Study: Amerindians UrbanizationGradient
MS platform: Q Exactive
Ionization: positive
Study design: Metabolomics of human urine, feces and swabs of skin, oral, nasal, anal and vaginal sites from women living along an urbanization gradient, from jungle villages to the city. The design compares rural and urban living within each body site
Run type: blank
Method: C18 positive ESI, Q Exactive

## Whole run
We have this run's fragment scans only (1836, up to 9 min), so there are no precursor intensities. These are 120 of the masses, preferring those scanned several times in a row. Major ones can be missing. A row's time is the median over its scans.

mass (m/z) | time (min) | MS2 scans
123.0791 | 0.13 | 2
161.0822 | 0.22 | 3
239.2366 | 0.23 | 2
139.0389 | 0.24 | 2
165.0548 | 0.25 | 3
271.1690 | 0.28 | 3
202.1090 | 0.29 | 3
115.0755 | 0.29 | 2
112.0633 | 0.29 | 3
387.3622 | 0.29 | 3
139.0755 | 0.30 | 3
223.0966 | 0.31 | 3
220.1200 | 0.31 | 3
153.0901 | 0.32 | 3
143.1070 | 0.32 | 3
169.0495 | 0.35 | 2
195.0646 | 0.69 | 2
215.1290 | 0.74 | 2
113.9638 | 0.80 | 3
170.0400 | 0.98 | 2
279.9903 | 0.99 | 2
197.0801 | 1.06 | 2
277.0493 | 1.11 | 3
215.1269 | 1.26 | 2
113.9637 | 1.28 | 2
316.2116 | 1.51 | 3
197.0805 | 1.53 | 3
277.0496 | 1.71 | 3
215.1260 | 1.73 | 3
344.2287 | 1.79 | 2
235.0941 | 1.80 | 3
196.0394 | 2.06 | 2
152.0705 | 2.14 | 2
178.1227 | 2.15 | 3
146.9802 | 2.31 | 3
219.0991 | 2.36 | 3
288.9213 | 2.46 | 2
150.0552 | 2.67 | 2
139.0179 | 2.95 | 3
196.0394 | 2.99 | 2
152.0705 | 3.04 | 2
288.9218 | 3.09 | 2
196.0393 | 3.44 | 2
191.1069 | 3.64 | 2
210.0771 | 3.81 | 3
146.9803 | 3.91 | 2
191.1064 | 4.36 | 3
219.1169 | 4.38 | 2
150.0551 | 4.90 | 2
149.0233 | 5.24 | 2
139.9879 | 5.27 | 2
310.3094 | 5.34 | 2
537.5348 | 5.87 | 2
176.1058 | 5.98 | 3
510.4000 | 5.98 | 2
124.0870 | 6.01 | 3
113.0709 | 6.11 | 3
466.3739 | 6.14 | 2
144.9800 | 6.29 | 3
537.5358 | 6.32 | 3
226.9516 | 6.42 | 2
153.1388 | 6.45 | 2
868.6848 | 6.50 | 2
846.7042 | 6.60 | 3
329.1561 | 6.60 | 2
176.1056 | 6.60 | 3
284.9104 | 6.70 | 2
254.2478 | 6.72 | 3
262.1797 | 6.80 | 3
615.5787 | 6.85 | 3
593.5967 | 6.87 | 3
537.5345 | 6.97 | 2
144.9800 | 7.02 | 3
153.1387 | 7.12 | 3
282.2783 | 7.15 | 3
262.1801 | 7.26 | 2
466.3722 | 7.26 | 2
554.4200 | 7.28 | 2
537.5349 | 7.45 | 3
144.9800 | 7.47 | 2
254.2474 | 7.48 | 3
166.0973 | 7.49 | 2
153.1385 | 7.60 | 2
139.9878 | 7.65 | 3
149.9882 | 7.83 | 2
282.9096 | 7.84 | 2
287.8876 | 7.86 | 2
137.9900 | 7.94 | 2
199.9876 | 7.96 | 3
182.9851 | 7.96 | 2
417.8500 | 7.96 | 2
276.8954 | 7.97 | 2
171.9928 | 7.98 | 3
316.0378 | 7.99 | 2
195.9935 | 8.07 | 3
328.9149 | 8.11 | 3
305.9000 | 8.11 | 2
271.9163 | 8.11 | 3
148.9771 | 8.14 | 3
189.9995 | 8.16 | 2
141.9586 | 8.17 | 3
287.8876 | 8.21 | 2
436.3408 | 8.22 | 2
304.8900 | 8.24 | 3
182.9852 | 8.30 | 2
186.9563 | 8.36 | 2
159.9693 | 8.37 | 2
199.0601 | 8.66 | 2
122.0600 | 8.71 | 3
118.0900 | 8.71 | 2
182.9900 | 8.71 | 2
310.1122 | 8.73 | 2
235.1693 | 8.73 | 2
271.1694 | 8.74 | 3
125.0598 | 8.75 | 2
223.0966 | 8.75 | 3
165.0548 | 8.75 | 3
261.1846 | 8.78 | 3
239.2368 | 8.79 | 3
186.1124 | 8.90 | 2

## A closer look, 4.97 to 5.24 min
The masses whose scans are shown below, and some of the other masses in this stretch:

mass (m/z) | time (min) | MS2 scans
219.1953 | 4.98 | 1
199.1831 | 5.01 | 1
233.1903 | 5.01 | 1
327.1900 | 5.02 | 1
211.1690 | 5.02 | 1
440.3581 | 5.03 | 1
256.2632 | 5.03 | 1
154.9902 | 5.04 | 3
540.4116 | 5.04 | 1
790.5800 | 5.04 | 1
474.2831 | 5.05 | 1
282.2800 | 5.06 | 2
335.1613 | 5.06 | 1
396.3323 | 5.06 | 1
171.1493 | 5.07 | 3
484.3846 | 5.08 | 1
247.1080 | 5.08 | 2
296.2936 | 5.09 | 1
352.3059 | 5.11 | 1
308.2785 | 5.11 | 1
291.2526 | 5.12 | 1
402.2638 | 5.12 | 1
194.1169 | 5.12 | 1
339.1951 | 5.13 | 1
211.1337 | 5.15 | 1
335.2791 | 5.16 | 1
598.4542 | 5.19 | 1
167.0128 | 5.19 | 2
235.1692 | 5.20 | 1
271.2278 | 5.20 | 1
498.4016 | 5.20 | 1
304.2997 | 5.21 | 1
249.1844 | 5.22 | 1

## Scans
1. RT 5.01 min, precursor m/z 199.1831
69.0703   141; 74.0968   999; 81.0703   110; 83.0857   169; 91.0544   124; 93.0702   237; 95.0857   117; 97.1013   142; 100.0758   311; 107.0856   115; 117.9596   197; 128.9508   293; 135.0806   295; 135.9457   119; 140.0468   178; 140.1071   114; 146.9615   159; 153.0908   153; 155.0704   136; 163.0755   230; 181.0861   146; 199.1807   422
Unknown.

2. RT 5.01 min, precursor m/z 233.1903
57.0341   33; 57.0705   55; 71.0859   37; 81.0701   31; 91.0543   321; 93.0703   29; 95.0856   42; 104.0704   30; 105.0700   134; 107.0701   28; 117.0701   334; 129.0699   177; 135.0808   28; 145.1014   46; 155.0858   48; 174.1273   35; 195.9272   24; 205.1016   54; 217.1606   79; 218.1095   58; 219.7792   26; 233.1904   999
Tentatively p-Octylacetophenone, CCCCCCCCc1ccc(C(C)=O)cc1 (C16H24O, [M+H]+).
Peak formulas, by exact mass: 233.1904 C16H25O+ (precursor); 145.1014 C11H13+; 135.0808 C9H11O+; 117.0701 C9H9+; 105.0700 C8H9+; 95.0856 C7H11+; 93.0703 C7H9+; 91.0543 C7H7+; 81.0701 C6H9+; 71.0859 C5H11+; 57.0705 C4H9+; 57.0341 C3H5O+
Ranked candidates for C16H24O [M+H]+: p-Octylacetophenone, CCCCCCCCc1ccc(C(C)=O)cc1 (0.52); other (0.48)

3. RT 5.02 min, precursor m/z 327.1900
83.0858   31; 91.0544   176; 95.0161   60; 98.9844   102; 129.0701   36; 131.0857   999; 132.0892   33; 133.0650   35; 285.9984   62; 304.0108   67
Low-mass fragments fit 131.0857 C10H11+, 91.0544 C7H7+. Commonly read as 91.0544 (benzyl or tropylium), though other structures fit.

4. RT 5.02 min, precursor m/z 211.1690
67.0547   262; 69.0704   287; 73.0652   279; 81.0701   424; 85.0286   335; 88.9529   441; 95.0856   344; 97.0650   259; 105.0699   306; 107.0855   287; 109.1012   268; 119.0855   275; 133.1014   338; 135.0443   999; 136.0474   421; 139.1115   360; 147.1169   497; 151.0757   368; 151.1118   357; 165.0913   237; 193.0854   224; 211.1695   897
Low-mass fragments fit 151.1118 C10H15O+, 109.1012 C8H13+, 107.0855 C8H11+, 97.0650 C6H9O+, 95.0856 C7H11+, 85.0286 C4H5O2+, 81.0701 C6H9+, 73.0652 C4H9O+, 69.0704 C5H9+, 67.0547 C5H7+.

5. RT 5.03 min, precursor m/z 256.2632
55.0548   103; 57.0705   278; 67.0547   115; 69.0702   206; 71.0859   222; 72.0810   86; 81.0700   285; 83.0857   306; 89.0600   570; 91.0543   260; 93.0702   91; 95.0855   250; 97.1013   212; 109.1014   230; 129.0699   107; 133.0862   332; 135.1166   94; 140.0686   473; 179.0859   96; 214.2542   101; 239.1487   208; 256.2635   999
Best ion formula, uncertain: C16H34NO+. A better scan would help confirm this.
Peak formulas, by exact mass: 256.2635 C16H34NO+ (precursor); 135.1166 C10H15+; 109.1014 C8H13+; 97.1013 C7H13+; 95.0855 C7H11+; 93.0702 C7H9+; 83.0857 C6H11+; 81.0700 C6H9+; 72.0810 C4H10N+; 71.0859 C5H11+; 69.0702 C5H9+; 67.0547 C5H7+; 57.0705 C4H9+; 55.0548 C4H7+

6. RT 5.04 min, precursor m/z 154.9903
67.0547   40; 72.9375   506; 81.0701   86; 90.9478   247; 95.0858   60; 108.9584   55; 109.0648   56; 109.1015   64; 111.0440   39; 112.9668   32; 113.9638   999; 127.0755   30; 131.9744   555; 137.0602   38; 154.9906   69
Reads as inorganic or metal-containing ion.

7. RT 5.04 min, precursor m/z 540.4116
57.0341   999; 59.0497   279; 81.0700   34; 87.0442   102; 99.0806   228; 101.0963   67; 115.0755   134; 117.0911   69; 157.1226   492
Ion C27H58NO9+, likely [M+NH4]+ of C27H54O9; structure open. Class: Organooxygen compounds.
Peak formulas, by exact mass: 157.1226 C9H17O2+; 117.0911 C6H13O2+; 115.0755 C6H11O2+; 101.0963 C6H13O+; 99.0806 C6H11O+; 87.0442 C4H7O2+; 59.0497 C3H7O+; 57.0341 C3H5O+
Ranked candidates for C27H54O9 [M+NH4]+: C=CCOCC(C)OCC(C)OCC(C)OCC(C)OCC(C)OCC(C)OCC(C)OCC(C)O (in silico) (0.19); C=CCOC(C)COC(C)COC(C)COC(C)COC(C)COC(C)COC(C)COC(C)CO (in silico) (0.03); other (0.78)

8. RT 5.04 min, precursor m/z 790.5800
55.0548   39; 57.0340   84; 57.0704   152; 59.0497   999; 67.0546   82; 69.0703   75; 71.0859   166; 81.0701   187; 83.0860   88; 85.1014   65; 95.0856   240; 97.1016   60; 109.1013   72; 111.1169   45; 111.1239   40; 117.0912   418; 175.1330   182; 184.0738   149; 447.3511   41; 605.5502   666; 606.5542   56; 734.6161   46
Low-mass fragments fit 117.0912 C6H13O2+, 109.1013 C8H13+, 97.1016 C7H13+, 95.0856 C7H11+, 85.1014 C6H13+, 83.0860 C6H11+, 81.0701 C6H9+, 71.0859 C5H11+, 69.0703 C5H9+, 67.0546 C5H7+, 59.0497 C3H7O+, 57.0704 C4H9+, 57.0340 C3H5O+.

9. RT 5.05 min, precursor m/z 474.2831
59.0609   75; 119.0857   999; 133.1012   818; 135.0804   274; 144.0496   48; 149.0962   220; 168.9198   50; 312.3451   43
Best ion formula, uncertain: C27H40NO6+.
Peak formulas, by exact mass: 149.0962 C10H13O+; 135.0804 C9H11O+; 133.1012 C10H13+; 119.0857 C9H11+

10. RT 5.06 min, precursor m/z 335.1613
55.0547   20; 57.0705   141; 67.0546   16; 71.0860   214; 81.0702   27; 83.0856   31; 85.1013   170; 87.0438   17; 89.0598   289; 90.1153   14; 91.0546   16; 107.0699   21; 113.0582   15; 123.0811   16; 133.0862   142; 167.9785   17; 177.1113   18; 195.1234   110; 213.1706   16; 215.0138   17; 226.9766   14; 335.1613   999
Best ion formula, uncertain: C17H28KO4+. This ion alone may not settle the call.
Peak formulas, by exact mass: 335.1613 C17H28KO4+ (precursor); 123.0811 C8H11O+; 107.0699 C4H11O3+; 91.0546 C7H7+; 87.0438 C4H7O2+; 85.1013 C6H13+; 83.0856 C6H11+; 81.0702 C6H9+; 71.0860 C5H11+; 67.0546 C5H7+; 57.0705 C4H9+; 55.0547 C4H7+

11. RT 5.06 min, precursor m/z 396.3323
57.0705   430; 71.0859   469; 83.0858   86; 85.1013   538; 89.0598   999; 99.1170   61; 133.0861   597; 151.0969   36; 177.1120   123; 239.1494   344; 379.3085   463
[M+NH4]+ of C20H42O6; a weak lead is 2-[2-[2-[2-(2-decoxyethoxy)ethoxy]ethoxy]ethoxy]ethanol, CCCCCCCCCCOCCOCCOCCOCCOCCO or something close to it. Class: Organooxygen compounds.
Peak formulas, by exact mass: 239.1494 C10H23O6+; 177.1120 C8H17O4+; 133.0861 C6H13O3+; 99.1170 C7H15+; 89.0598 C4H9O2+; 85.1013 C6H13+; 83.0858 C6H11+; 71.0859 C5H11+; 57.0705 C4H9+

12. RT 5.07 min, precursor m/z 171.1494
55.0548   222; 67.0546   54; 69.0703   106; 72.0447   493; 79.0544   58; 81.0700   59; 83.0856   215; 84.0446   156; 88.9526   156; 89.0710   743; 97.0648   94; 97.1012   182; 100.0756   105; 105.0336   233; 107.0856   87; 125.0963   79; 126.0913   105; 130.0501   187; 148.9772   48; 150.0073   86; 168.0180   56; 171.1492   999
[M+H]+ of C9H18N2O; a weak lead is 3-Cyclohexyl-1,1-dimethylurea, CN(C)C(=O)NC1CCCCC1 or something close to it.
Peak formulas, by exact mass: 171.1492 C9H19N2O+ (precursor); 126.0913 C7H12NO+; 125.0963 C8H13O+; 107.0856 C8H11+; 100.0756 C5H10NO+; 97.1012 C7H13+; 97.0648 C6H9O+; 89.0710 C3H9N2O+; 84.0446 C4H6NO+; 83.0856 C6H11+; 81.0700 C6H9+; 79.0544 C6H7+; 72.0447 C3H6NO+; 69.0703 C5H9+; 67.0546 C5H7+; 55.0548 C4H7+
Ranked candidates for C9H18N2O [M+H]+: 3-Cyclohexyl-1,1-dimethylurea, CN(C)C(=O)NC1CCCCC1 (0.43); other (0.57)

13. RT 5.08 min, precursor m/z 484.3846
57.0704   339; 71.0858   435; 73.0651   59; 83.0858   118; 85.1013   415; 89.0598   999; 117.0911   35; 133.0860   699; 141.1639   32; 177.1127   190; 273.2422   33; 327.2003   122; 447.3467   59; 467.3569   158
[M+NH4]+ of C24H50O8; a weak lead is CCCCCCCCCCOCCOCCOCCOCCOCCOCCOCCO or something close to it. Class: Organooxygen compounds.
Peak formulas, by exact mass: 467.3569 C24H51O8+; 327.2003 C14H31O8+; 177.1127 C8H17O4+; 133.0860 C6H13O3+; 89.0598 C4H9O2+; 85.1013 C6H13+; 83.0858 C6H11+; 73.0651 C4H9O+; 71.0858 C5H11+; 57.0704 C4H9+

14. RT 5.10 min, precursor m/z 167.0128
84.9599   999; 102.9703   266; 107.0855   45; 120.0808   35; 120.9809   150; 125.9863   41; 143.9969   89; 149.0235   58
Reads as inorganic or metal-containing ion.

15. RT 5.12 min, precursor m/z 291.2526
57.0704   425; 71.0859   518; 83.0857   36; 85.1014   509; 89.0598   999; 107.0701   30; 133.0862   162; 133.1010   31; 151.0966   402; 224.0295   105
Likely 2-[2-(2-decoxyethoxy)ethoxy]ethanol, CCCCCCCCCCOCCOCCOCCO or a close isomer (C16H34O4, [M+H]+). Class: Organooxygen compounds.
Peak formulas, by exact mass: 151.0966 C6H15O4+; 85.1014 C6H13+; 71.0859 C5H11+; 57.0704 C4H9+

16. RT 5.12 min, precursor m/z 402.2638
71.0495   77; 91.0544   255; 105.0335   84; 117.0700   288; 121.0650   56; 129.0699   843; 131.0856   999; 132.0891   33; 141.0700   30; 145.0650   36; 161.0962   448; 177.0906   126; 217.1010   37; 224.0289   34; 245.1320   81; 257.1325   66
Ion formula C24H36NO4+; adduct and structure open. A better scan would help confirm this.
Peak formulas, by exact mass: 177.0906 C11H13O2+; 161.0962 C11H13O+; 131.0856 C10H11+; 129.0699 C10H9+; 121.0650 C8H9O+; 117.0700 C9H9+; 105.0335 C7H5O+; 91.0544 C7H7+; 71.0495 C4H7O+

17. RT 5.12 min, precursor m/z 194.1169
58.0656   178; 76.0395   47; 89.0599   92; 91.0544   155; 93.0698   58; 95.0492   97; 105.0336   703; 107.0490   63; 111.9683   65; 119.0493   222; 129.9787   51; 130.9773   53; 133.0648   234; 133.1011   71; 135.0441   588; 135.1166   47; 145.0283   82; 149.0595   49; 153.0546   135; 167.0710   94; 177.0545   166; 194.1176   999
Best ion formula, uncertain: C11H16NO2+.
Peak formulas, by exact mass: 194.1176 C11H16NO2+ (precursor); 149.0595 C9H9O2+; 135.1166 C10H15+; 135.0441 C8H7O2+; 133.1011 C10H13+; 133.0648 C9H9O+; 119.0493 C8H7O+; 107.0490 C7H7O+; 105.0336 C7H5O+; 95.0492 C6H7O+; 93.0698 C7H9+; 91.0544 C7H7+; 76.0395 C2H6NO2+; 58.0656 C3H8N+

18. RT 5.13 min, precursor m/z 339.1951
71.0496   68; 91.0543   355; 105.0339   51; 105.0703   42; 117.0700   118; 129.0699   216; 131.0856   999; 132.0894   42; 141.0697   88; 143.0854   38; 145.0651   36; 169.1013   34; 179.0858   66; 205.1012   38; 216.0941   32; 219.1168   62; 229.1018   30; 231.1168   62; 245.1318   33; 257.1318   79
Ion C22H27O3+, likely [M+H]+ of C22H26O3; structure open.
Peak formulas, by exact mass: 257.1318 C20H17+; 219.1168 C17H15+; 179.0858 C14H11+; 141.0697 C11H9+; 131.0856 C10H11+; 129.0699 C10H9+; 117.0700 C9H9+; 105.0703 C8H9+; 105.0339 C7H5O+; 91.0543 C7H7+; 71.0496 C4H7O+

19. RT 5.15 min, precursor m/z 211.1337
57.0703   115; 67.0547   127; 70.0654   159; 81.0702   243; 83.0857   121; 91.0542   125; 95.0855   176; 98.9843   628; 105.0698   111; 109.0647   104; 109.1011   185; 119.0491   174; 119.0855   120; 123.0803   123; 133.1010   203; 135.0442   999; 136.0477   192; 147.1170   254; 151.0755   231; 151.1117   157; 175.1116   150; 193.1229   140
Losses from the precursor: H2O to 193.1229, 2 H2O to 175.1116, C2H4O2 to 151.1117, CH2O2 + H2O to 147.1170. Low-mass fragments fit 151.1117 C10H15O+, 147.1170 C11H15+, 133.1010 C10H13+, 119.0855 C9H11+, 109.1011 C8H13+, 105.0698 C8H9+, 95.0855 C7H11+, 91.0542 C7H7+, 83.0857 C6H11+, 81.0702 C6H9+, 67.0547 C5H7+, 57.0703 C4H9+.

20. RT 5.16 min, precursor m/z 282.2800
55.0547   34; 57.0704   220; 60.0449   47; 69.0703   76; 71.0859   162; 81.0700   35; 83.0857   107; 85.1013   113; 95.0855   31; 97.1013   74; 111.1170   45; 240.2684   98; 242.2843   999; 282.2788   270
Best ion formula, uncertain: C18H36NO+.
Peak formulas, by exact mass: 282.2788 C18H36NO+ (precursor); 240.2684 C16H34N+; 111.1170 C8H15+; 97.1013 C7H13+; 85.1013 C6H13+; 83.0857 C6H11+; 71.0859 C5H11+; 69.0703 C5H9+; 60.0449 C2H6NO+; 57.0704 C4H9+
Ranked candidates for C18H37NO2 [M+H-H2O]+: N-[(2S,3R)-3-hydroxyhexadecan-2-yl]acetamide, CCCCCCCCCCCCCC(O)C(C)NC(C)=O (0.08); N-(16-hydroxyhexadecyl)acetamide, CC(=O)NCCCCCCCCCCCCCCCCO (0.05); N-(1-hydroxyhexadecan-2-yl)acetamide, CCCCCCCCCCCCCCC(CO)NC(C)=O (0.03); other (0.84)

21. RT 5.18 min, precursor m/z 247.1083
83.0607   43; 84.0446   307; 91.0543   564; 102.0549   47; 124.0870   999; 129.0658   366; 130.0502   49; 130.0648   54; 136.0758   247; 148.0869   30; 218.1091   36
Likely Antineoplaston A10, O=C1CCC(NC(=O)Cc2ccccc2)C(=O)N1 (C13H14N2O3, [M+H]+). Class: Carboxylic acids and derivatives.
Peak formulas, by exact mass: 136.0758 C8H10NO+ (*NC(=O)Cc1ccccc1); 130.0648 C9H8N+; 130.0502 C5H8NO3+; 129.0658 C5H9N2O2+ (*NC1CCC(=O)NC1=O); 102.0549 C4H8NO2+; 91.0543 C7H7+ benzyl/tropylium; 84.0446 C4H6NO+; 83.0607 C4H7N2+
Ranked candidates: Antineoplaston A10, O=C1CCC(NC(=O)Cc2ccccc2)C(=O)N1 as [M+H]+ (0.77); Phenylacetylglutamine, NC(=O)CCC(NC(=O)Cc1ccccc1)C(=O)O as [M+H-H2O]+ (0.14); other (0.09)

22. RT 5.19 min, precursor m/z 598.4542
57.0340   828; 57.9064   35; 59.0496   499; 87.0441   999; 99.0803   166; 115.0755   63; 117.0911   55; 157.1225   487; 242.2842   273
Best ion formula, uncertain: C30H64NO10+.
Peak formulas, by exact mass: 242.2842 C16H36N+; 157.1225 C9H17O2+; 117.0911 C6H13O2+; 115.0755 C6H11O2+; 99.0803 C6H11O+; 87.0441 C4H7O2+; 59.0496 C3H7O+; 57.0340 C3H5O+

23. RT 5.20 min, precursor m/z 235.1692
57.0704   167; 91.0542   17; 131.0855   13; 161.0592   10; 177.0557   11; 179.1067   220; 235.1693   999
[M+H]+ of C15H22O2; a weak lead is 3,5-Ditert-butyl-4-hydroxybenzaldehyde, CC(C)(C)c1cc(C=O)cc(C(C)(C)C)c1O or something close to it.
Peak formulas, by exact mass: 235.1693 C15H23O2+ (precursor); 179.1067 C11H15O2+; 131.0855 C10H11+; 91.0542 C7H7+; 57.0704 C4H9+
Ranked candidates for C15H22O2 [M+H]+: 3,5-Ditert-butyl-4-hydroxybenzaldehyde, CC(C)(C)c1cc(C=O)cc(C(C)(C)C)c1O (0.44); 3,5-Di-tert-butylsalicylaldehyde, CC(C)(C)c1cc(C=O)c(O)c(C(C)(C)C)c1 (0.06); other (0.50)

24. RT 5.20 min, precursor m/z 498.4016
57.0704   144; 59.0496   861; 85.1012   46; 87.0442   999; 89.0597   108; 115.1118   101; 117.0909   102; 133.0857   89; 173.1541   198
Best ion formula, uncertain: C25H56NO8+. A better scan would help confirm this.
Peak formulas, by exact mass: 173.1541 C10H21O2+; 133.0857 C6H13O3+; 117.0909 C6H13O2+; 115.1118 C7H15O+; 89.0597 C4H9O2+; 87.0442 C4H7O2+; 85.1012 C6H13+; 59.0496 C3H7O+; 57.0704 C4H9+
Ranked candidates for C25H52O8 [M+NH4]+: CCCCCCCCCCCOCCOCCOCCOCCOCCOCCOCCO (0.30); other (0.70)

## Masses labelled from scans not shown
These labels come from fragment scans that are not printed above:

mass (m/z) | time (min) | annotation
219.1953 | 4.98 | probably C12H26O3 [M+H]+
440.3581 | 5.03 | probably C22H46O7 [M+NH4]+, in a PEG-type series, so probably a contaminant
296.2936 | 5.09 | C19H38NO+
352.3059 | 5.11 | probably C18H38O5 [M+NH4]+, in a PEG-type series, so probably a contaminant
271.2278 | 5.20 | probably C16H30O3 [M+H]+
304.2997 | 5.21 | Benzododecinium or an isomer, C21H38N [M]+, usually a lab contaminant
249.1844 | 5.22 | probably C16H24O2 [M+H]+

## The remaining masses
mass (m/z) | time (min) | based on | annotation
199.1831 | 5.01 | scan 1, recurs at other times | unlabelled (perhaps background, or a peak's tail)
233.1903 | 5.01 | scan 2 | tentatively p-Octylacetophenone, C16H24O [M+H]+
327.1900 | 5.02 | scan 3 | unlabelled
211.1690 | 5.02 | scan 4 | unlabelled
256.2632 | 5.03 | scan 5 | tentatively C16H34NO+
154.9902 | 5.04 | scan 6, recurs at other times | probably an inorganic or metal-containing ion (perhaps background, or a peak's tail)
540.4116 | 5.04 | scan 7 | probably C27H54O9 [M+NH4]+
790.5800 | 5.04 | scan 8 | unlabelled
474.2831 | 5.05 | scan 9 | tentatively C27H40NO6+
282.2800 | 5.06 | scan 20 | tentatively C18H36NO+
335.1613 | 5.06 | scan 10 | tentatively C17H28KO4+
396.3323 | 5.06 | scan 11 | tentatively 2-[2-[2-[2-(2-decoxyethoxy)ethoxy]ethoxy]ethoxy]ethanol or an isomer, C20H42O6 [M+NH4]+, usually a lab contaminant
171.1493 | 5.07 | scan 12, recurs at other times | tentatively 3-Cyclohexyl-1,1-dimethylurea or an isomer, C9H18N2O [M+H]+ (perhaps background, or a peak's tail)
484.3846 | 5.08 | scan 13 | tentatively CCCCCCCCCCOCCOCCOCCOCCOCCOCCOCCO or an isomer, C24H50O8 [M+NH4]+, usually a lab contaminant
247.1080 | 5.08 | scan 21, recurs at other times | likely Antineoplaston A10, C13H14N2O3 [M+H]+ (perhaps background, or a peak's tail)
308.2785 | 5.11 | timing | probably [M+NH4]+ of the molecule that gives 291.2526 (likely 2-[2-(2-decoxyethoxy)ethoxy]ethanol or an isomer), usually a lab contaminant
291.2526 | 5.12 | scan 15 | likely 2-[2-(2-decoxyethoxy)ethoxy]ethanol or an isomer, C16H34O4 [M+H]+, usually a lab contaminant
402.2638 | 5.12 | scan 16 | probably C24H36NO4+
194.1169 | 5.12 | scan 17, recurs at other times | tentatively C11H16NO2+ (perhaps background, or a peak's tail)
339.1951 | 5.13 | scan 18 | probably C22H26O3 [M+H]+
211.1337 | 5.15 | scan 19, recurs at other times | unlabelled (perhaps background, or a peak's tail)
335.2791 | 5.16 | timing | probably [M+H]+ of the molecule that gives 352.3059 (C18H38O5), in a PEG-type series, so probably a contaminant
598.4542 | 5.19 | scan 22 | tentatively C30H64NO10+
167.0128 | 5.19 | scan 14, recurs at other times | probably an inorganic or metal-containing ion (perhaps background, or a peak's tail)
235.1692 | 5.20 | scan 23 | tentatively 3,5-Ditert-butyl-4-hydroxybenzaldehyde or an isomer, C15H22O2 [M+H]+, usually a lab contaminant
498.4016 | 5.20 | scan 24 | tentatively C25H56NO8+

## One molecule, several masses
- At 5.11 min, 2 masses probably come from one molecule, C18H38O5, in a PEG-type series, so probably a contaminant: 352.3059 [M+NH4]+ and 335.2791 [M+H]+.
- At 5.12 min, 2 masses probably come from one molecule, likely 2-[2-(2-decoxyethoxy)ethoxy]ethanol or an isomer (C16H34O4), usually a lab contaminant: 291.2526 [M+H]+ and 308.2785 [M+NH4]+.